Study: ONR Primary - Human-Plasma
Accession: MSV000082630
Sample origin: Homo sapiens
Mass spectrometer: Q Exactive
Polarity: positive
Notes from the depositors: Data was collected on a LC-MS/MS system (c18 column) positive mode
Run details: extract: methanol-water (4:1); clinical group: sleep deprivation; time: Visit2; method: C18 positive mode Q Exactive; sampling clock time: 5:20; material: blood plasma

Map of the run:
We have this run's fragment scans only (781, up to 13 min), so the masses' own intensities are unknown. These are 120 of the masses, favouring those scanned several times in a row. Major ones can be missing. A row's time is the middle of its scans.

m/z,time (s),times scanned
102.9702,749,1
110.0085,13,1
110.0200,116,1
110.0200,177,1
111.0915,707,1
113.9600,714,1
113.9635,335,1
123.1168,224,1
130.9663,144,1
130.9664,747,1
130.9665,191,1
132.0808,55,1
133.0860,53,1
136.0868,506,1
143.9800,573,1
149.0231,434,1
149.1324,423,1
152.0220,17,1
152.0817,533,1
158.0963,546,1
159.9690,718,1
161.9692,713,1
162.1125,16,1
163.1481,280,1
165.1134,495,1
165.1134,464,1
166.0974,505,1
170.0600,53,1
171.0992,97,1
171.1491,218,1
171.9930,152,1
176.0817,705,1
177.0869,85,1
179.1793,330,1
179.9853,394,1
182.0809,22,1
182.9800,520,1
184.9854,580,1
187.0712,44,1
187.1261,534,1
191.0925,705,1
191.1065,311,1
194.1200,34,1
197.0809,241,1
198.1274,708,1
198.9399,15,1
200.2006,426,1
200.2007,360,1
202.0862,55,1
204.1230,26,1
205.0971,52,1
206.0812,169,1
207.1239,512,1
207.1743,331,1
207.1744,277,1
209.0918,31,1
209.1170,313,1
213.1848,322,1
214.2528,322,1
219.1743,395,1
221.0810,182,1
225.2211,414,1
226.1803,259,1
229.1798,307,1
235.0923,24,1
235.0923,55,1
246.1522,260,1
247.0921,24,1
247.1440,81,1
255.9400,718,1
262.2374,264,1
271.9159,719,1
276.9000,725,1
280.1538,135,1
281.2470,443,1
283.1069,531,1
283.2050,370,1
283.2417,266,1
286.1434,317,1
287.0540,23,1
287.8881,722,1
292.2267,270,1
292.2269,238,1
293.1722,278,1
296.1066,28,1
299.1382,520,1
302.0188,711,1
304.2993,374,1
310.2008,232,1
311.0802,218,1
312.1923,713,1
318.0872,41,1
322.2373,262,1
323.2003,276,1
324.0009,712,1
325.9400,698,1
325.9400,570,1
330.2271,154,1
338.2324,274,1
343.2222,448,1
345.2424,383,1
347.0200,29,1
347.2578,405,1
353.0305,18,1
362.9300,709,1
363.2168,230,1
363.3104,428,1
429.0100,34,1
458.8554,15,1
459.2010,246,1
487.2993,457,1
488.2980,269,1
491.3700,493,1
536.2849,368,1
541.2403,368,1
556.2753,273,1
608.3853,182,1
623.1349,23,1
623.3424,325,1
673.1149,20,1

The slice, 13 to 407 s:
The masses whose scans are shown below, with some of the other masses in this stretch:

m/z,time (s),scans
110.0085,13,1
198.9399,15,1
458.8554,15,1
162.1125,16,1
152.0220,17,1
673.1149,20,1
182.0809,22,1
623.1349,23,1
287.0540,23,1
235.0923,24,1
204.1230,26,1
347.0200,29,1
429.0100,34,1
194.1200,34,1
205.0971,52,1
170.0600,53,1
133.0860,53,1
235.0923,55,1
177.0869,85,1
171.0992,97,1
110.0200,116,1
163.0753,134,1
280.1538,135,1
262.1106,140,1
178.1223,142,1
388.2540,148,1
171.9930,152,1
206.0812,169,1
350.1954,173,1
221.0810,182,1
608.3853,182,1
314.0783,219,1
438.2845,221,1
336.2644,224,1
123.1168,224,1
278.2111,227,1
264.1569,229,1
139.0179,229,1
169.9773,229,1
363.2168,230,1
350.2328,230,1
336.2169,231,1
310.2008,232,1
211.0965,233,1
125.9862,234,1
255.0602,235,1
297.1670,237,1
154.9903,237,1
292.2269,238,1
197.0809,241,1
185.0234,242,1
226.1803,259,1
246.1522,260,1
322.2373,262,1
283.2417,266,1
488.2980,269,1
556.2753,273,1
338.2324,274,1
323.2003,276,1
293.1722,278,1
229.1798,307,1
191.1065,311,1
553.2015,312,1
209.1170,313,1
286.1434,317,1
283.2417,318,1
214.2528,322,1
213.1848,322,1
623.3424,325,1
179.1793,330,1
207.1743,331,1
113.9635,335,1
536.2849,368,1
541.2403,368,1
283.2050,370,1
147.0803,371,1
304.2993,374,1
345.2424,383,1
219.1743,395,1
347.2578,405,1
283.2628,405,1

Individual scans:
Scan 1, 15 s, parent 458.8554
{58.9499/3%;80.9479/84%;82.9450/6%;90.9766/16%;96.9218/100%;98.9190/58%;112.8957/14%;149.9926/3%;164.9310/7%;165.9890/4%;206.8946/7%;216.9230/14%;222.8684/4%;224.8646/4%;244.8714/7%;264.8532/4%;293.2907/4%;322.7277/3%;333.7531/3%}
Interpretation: Likely inorganic or metal-containing ion. (p = 0.80)

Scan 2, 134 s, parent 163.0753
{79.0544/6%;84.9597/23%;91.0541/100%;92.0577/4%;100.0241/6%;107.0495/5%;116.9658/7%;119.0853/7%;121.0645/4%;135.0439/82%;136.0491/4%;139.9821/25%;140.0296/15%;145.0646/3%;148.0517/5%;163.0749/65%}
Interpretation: Likely formula C10H10O2 ([M+H]+, ion C10H11O2+). (p = 0.98).
Fragment ions: 79.0544 C6H7+ (C4H4O2 lost) | 91.0541 C7H7+ (C3H4O2 lost) | 107.0495 C7H7O+ (C3H4O lost) | 119.0853 C9H11+ (CO2 lost) | 135.0439 C8H7O2+ (C2H4 lost) | 163.0749 C10H11O2+ precursor

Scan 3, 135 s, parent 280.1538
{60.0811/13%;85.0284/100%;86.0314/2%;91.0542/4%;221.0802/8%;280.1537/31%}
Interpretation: Ion formula C15H22NO4+; adduct and structure open. (p = 1.00). Likely class: Fatty Acyls.
Fragment ions: 60.0811 C3H10N+ | 85.0284 C4H5O2+ | 91.0542 C7H7+ | 221.0802 C12H13O4+ (C3H9N lost) | 280.1537 C15H22NO4+ precursor

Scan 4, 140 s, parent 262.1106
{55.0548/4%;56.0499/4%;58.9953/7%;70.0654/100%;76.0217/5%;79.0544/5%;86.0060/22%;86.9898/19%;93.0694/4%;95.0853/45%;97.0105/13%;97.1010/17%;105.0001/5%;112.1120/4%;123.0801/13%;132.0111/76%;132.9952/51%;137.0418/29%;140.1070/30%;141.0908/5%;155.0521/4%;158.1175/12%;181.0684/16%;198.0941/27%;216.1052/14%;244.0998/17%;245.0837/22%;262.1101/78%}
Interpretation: Likely formula C11H19NO4S ([M+H]+, ion C11H20NO4S+). (p = 0.88). Likely class: Carboxylic acids and derivatives.
Fragment ions: 55.0548 C4H7+ | 58.9953 C2H3S+ | 70.0654 C4H8N+ | 76.0217 C2H6NS+ | 79.0544 C6H7+ | 86.0060 C3H4NS+ | 86.9898 C3H3OS+ | 93.0694 C7H9+ | 95.0853 C7H11+ | 97.0105 C5H5S+ | 97.1010 C7H13+ | 105.0001 C3H5O2S+ | 112.1120 C7H14N+ | 123.0801 C8H11O+ | 132.0111 C4H6NO2S+ | 132.9952 C4H5O3S+ | 137.0418 C8H9S+ | 140.1070 C8H14NO+ | 141.0908 C8H13O2+ | 155.0521 C8H11OS+ | 158.1175 C8H16NO2+ | 181.0684 C10H13OS+ | 198.0941 C10H16NOS+ (CH2O2 + H2O lost) | 216.1052 C10H18NO2S+ (CH2O2 lost) | 244.0998 C11H18NO3S+ (H2O lost) | 245.0837 C11H17O4S+ (NH3 lost) | 262.1101 C11H20NO4S+ precursor
Ranked candidates for C11H19NO4S [M+H]+: O=C(O)CCCCCCC1NC(C(=O)O)CS1 (in silico): 0.19 | other: 0.81

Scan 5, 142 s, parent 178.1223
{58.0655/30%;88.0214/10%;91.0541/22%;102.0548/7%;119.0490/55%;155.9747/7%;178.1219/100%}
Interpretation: Ion formula C11H16NO+; adduct and structure open. (p = 1.00).
Fragment ions: 58.0655 C3H8N+ | 91.0541 C7H7+ (C4H9NO lost) | 119.0490 C8H7O+ (C3H9N lost) | 178.1219 C11H16NO+ precursor
Ranked candidates for C11H16NO [M]+: (3-formylphenyl)methyl-trimethylazanium, C[N+](C)(C)Cc1cccc(C=O)c1: 0.34 | (2-formylphenyl)methyl-trimethylazanium, C[N+](C)(C)Cc1ccccc1C=O: 0.27 | trimethyl(phenacyl)azanium, C[N+](C)(C)CC(=O)c1ccccc1: 0.16 | (4-formylphenyl)methyl-trimethylazanium, C[N+](C)(C)Cc1ccc(C=O)cc1: 0.04 | other: 0.19

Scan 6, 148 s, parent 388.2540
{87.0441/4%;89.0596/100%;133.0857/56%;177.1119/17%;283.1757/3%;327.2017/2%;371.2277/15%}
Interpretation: C16H34O9, seen as [M+NH4]+; assigned to Octaethylene glycol, OCCOCCOCCOCCOCCOCCOCCOCCO. (p = 0.91). Likely class: Organooxygen compounds.
Fragment ions: 87.0441 C4H7O2+ | 89.0596 C4H9O2+ | 133.0857 C6H13O3+ | 177.1119 C8H17O4+ | 371.2277 C16H35O9+ (NH3 lost)
Ranked candidates for C16H34O9 [M+NH4]+: Octaethylene glycol, OCCOCCOCCOCCOCCOCCOCCOCCO: 0.91 | other: 0.09

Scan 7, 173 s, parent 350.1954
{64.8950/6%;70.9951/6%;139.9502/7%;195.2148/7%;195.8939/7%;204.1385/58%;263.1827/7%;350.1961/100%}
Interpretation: Formula candidates: C19H28NO5+ 0.19. Losses from the precursor: C6H10O4 to 204.1385.

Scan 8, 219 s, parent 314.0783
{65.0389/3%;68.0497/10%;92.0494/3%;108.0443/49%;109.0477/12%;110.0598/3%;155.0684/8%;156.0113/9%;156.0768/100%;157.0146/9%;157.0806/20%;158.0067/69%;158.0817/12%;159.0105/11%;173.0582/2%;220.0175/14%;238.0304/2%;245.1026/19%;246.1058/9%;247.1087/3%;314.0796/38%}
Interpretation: Small ions: 156.0768 C6H10N3O2+, 108.0443 C6H6NO+, 68.0497 C4H6N+.

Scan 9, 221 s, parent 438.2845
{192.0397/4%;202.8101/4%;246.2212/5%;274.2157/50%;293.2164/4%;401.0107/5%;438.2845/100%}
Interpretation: Best ion formula, uncertain: C24H40NO6+. A better scan would help confirm this. (p = 0.82).
Fragment ions: 246.2212 C17H28N+ | 274.2157 C18H28NO+ | 438.2845 C24H40NO6+ precursor

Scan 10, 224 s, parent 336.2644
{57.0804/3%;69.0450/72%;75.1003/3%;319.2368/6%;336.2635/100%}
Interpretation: Likely formula C19H33N3O2 ([M+H]+, ion C19H34N3O2+). (p = 0.90).
Fragment ions: 69.0450 C3H5N2+ | 319.2368 C19H31N2O2+ (NH3 lost) | 336.2635 C19H34N3O2+ precursor
Ranked candidates for C19H33N3O2 [M+H]+: CCNC(=NCC(O)Cc1ccccc1)NCCOCCC(C)C: 0.11 | other: 0.89

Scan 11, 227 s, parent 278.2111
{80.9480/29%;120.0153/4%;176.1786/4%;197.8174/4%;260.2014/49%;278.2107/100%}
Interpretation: Likely formula C17H27NO2 ([M+H]+, ion C17H28NO2+). (p = 0.75).
Fragment ions: 260.2014 C17H26NO+ (H2O lost) | 278.2107 C17H28NO2+ precursor
Ranked candidates for C17H27NO2 [M+H]+: CC1CC(O)C23CC4CN(C)CCC4C2C(=O)CC3C1: 0.07 | CC1CC2CC(=O)C3CCCN4CCCCC23C4(O)C1: 0.03 | other: 0.90

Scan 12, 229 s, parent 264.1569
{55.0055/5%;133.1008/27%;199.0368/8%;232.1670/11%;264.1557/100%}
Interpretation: Best ion formula, uncertain: C13H23NNaO3+. (p = 0.64).
Fragment ions: 133.1008 C10H13+ | 264.1557 C13H23NNaO3+ precursor

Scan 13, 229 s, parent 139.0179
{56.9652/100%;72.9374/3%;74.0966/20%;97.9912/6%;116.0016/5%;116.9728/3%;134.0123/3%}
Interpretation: Likely inorganic or metal-containing ion. (p = 0.80)

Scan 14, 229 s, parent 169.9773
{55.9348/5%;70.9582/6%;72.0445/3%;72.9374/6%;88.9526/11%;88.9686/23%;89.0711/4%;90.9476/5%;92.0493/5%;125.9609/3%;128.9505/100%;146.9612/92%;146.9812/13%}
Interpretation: Likely inorganic or metal-containing ion. (p = 0.80)

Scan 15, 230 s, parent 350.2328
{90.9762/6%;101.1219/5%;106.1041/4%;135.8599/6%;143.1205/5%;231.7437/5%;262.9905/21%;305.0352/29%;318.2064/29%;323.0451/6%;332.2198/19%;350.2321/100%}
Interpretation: Ion formula C20H32NO4+; adduct and structure open. A better scan would help confirm this.

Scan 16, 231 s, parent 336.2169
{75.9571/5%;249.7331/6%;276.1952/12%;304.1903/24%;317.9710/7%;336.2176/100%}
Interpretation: Likely formula C19H29NO4 ([M+H]+, ion C19H30NO4+). (p = 0.80).
Fragment ions: 276.1952 C17H26NO2+ (C2H4O2 lost) | 304.1903 C18H26NO3+ (CH4O lost) | 336.2176 C19H30NO4+ precursor
Ranked candidates for C19H29NO4 [M+H]+: COC(C)(C)C(=O)N1CCCC(O)(COc2ccc(C)c(C)c2)C1: 0.22 | methyl 12-(4-hydroxyanilino)-12-oxododecanoate, COC(=O)CCCCCCCCCCC(=O)Nc1ccc(O)cc1: 0.05 | CCCC(=O)C1=C(N2CCCCC2)CC(C)(C)C(C(=O)OC)C1=O: 0.05 | C=C(CCOC(C)=O)C(=O)NCC1(OC)C2CC3CC(C2)CC1C3: 0.04 | other: 0.64

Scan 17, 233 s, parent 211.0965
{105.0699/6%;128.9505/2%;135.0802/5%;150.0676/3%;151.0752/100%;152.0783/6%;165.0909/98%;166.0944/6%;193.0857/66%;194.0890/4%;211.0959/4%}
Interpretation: [M+H]+ of C11H14O4; a weak lead is 3-(3,5-dimethoxyphenyl)propanoic acid, COc1cc(CCC(=O)O)cc(OC)c1 or something close to it. (p = 0.51). Likely class: Phenylpropanoic acids.
Fragment ions: 105.0699 C8H9+ | 135.0802 C9H11O+ (C2H4O3 lost) | 151.0752 C9H11O2+ (C2H4O2 lost) | 165.0909 C10H13O2+ (CH2O2 lost) | 193.0857 C11H13O3+ (H2O lost) | 211.0959 C11H15O4+ precursor
Ranked candidates for C11H14O4 [M+H]+: 3-(3,5-dimethoxyphenyl)propanoic acid, COc1cc(CCC(=O)O)cc(OC)c1: 0.38 | other: 0.62

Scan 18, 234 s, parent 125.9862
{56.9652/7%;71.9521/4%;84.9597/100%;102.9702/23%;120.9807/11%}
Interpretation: Probably not a sample metabolite as such: calcium adduct ion, CaC3H4NO2+. (p = 0.65)

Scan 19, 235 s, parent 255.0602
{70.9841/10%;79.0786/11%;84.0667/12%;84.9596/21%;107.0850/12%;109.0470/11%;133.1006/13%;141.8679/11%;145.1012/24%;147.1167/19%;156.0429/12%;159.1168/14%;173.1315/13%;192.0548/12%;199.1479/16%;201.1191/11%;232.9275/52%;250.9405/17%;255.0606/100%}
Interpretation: Comes out with scan 17, and the two masses fit one molecule, C11H14O4, as [M+H]+ there and [M+2Na-H]+ here. From this scan alone: Unknown.

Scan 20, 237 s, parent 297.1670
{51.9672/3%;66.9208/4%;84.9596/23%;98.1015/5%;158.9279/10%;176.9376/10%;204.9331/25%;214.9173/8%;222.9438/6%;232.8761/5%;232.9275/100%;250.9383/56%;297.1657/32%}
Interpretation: Likely inorganic or metal-containing ion. (p = 0.80)

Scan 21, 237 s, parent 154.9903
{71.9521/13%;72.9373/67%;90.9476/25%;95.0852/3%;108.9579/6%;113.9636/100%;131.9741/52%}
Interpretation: Likely inorganic or metal-containing ion. (p = 0.80)

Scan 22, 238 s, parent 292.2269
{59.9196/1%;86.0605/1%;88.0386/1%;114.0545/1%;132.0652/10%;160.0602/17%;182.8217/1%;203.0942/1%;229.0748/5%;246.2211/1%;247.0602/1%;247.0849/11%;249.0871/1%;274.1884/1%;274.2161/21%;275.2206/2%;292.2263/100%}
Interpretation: Best ion formula, uncertain: C18H30NO2+.

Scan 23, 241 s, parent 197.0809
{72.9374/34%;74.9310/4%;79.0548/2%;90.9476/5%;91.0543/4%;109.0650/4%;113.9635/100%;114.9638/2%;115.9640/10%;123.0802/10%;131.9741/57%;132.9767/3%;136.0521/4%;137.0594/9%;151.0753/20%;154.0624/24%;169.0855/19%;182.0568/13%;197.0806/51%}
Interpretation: Likely formula C10H12O4 ([M+H]+, ion C10H13O4+). Much of the strong signal is not assigned to this ion.

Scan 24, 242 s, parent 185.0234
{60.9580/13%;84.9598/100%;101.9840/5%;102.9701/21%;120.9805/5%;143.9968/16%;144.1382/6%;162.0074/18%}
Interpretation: Probably not a sample metabolite as such: calcium adduct ion, CaC5H9N2O3+. (p = 0.93)

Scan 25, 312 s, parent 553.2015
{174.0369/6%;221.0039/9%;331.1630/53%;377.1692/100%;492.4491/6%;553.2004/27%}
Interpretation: Formula candidates: C17H37N4O14S+ 0.14. Losses from the precursor: C6H8O6 to 377.1692.

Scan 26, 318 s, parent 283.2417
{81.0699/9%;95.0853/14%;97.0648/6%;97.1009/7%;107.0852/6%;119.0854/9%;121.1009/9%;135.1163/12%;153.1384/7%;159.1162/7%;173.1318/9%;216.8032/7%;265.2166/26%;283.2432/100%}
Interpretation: Ion formula C21H31+; adduct and structure open. A better scan would help confirm this. (p = 0.93).
Fragment ions: 81.0699 C6H9+ | 95.0853 C7H11+ | 97.1009 C7H13+ | 107.0852 C8H11+ | 119.0854 C9H11+ | 121.1009 C9H13+ | 135.1163 C10H15+ | 159.1162 C12H15+ | 173.1318 C13H17+ | 283.2432 C21H31+ precursor
Ranked candidates for C21H34O2 [M+H-2H2O]+: C=CC1CCC2C3C(O)CC4CC(O)CCC4(C)C3CCC12C: 0.13 | C=CC1CCC2C3CCC4CC(O)CCC4(C)C3CC(O)C12C: 0.07 | other: 0.80

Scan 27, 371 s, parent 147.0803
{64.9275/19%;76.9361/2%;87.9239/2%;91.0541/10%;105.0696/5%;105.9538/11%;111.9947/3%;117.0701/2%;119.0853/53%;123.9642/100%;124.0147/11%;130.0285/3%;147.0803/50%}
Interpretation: Ion formula C10H11O+; adduct and structure open. Much of the strong signal is not assigned to this ion.

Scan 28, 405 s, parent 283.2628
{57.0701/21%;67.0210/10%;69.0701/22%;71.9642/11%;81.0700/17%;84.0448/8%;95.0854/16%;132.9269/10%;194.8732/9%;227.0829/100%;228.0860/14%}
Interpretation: Best ion formula, uncertain: C18H35O2+.

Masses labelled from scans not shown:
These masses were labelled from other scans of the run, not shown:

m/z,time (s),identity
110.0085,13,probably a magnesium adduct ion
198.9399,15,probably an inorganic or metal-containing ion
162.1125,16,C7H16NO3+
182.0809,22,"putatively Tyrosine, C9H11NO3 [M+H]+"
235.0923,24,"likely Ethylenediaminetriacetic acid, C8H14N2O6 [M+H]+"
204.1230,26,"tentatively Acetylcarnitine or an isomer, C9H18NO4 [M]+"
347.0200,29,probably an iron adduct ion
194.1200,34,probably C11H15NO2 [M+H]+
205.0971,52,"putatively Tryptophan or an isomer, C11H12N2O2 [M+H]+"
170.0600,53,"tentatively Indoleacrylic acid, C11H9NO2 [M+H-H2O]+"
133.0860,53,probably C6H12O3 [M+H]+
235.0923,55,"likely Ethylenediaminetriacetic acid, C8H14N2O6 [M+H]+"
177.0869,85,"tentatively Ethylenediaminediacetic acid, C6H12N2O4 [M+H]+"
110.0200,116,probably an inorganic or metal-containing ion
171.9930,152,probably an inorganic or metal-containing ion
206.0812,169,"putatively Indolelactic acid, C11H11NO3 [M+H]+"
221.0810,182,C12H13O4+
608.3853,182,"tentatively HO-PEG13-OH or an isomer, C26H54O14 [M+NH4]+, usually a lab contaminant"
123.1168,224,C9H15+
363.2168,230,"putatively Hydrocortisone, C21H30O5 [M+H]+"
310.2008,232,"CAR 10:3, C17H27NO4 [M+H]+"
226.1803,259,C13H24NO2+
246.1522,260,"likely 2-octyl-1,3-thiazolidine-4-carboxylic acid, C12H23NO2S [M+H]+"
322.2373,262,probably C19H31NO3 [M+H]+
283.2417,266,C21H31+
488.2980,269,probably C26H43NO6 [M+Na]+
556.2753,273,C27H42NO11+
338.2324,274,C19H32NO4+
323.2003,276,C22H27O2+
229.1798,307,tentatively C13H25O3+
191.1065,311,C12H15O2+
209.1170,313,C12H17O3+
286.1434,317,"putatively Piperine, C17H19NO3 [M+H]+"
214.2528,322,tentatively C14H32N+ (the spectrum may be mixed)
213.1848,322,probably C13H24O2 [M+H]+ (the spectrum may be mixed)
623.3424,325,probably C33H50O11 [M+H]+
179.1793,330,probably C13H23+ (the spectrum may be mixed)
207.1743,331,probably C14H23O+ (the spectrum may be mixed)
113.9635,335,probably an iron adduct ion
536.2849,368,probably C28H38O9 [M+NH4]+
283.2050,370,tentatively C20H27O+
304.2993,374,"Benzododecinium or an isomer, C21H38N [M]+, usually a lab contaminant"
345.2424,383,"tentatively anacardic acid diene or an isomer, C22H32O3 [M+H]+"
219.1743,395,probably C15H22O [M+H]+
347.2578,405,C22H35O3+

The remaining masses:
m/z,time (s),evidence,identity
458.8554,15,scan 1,probably an inorganic or metal-containing ion
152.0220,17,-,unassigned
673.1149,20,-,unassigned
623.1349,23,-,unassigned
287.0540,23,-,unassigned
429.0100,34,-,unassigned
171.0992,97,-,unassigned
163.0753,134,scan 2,probably C10H10O2 [M+H]+
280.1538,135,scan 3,C15H22NO4+
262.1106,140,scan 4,probably C11H19NO4S [M+H]+
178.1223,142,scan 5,C11H16NO+
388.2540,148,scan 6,"Octaethylene glycol, C16H34O9 [M+NH4]+, usually a lab contaminant"
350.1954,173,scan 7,unassigned
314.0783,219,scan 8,unassigned
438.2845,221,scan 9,tentatively C24H40NO6+
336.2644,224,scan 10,probably C19H33N3O2 [M+H]+
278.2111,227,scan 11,probably C17H27NO2 [M+H]+
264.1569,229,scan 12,tentatively C13H23NNaO3+
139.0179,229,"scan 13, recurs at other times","probably an inorganic or metal-containing ion (perhaps background, or a peak's tail)"
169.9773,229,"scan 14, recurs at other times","probably an inorganic or metal-containing ion (perhaps background, or a peak's tail)"
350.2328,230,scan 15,probably C20H32NO4+
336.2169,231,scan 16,probably C19H29NO4 [M+H]+
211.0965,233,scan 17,"tentatively 3-(3,5-dimethoxyphenyl)propanoic acid or an isomer, C11H14O4 [M+H]+"
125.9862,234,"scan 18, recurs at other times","probably a calcium adduct ion (perhaps background, or a peak's tail)"
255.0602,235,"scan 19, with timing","probably [M+2Na-H]+ of the molecule that gives 211.0965 (tentatively 3-(3,5-dimethoxyphenyl)propanoic acid or an isomer)"
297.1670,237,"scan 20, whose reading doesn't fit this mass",unassigned
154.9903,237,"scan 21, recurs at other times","probably an inorganic or metal-containing ion (perhaps background, or a peak's tail)"
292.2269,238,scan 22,tentatively C18H30NO2+
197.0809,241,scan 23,probably C10H12O4 [M+H]+ (the spectrum may be mixed)
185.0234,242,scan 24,probably a calcium adduct ion
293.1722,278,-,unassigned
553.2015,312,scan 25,unassigned
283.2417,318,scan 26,probably C21H31+
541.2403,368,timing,probably [M+Na]+ of the molecule that gives 536.2849 (C28H38O9)
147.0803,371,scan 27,probably C10H11O+ (the spectrum may be mixed)
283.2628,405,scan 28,tentatively C18H35O2+

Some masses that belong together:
- At 233 s, 2 masses probably come from one molecule, tentatively 3-(3,5-dimethoxyphenyl)propanoic acid or an isomer (C11H14O4): 211.0965 [M+H]+ and 255.0602 [M+2Na-H]+.
- At 368 s, 2 masses probably come from one molecule, C28H38O9: 536.2849 [M+NH4]+ and 541.2403 [M+Na]+.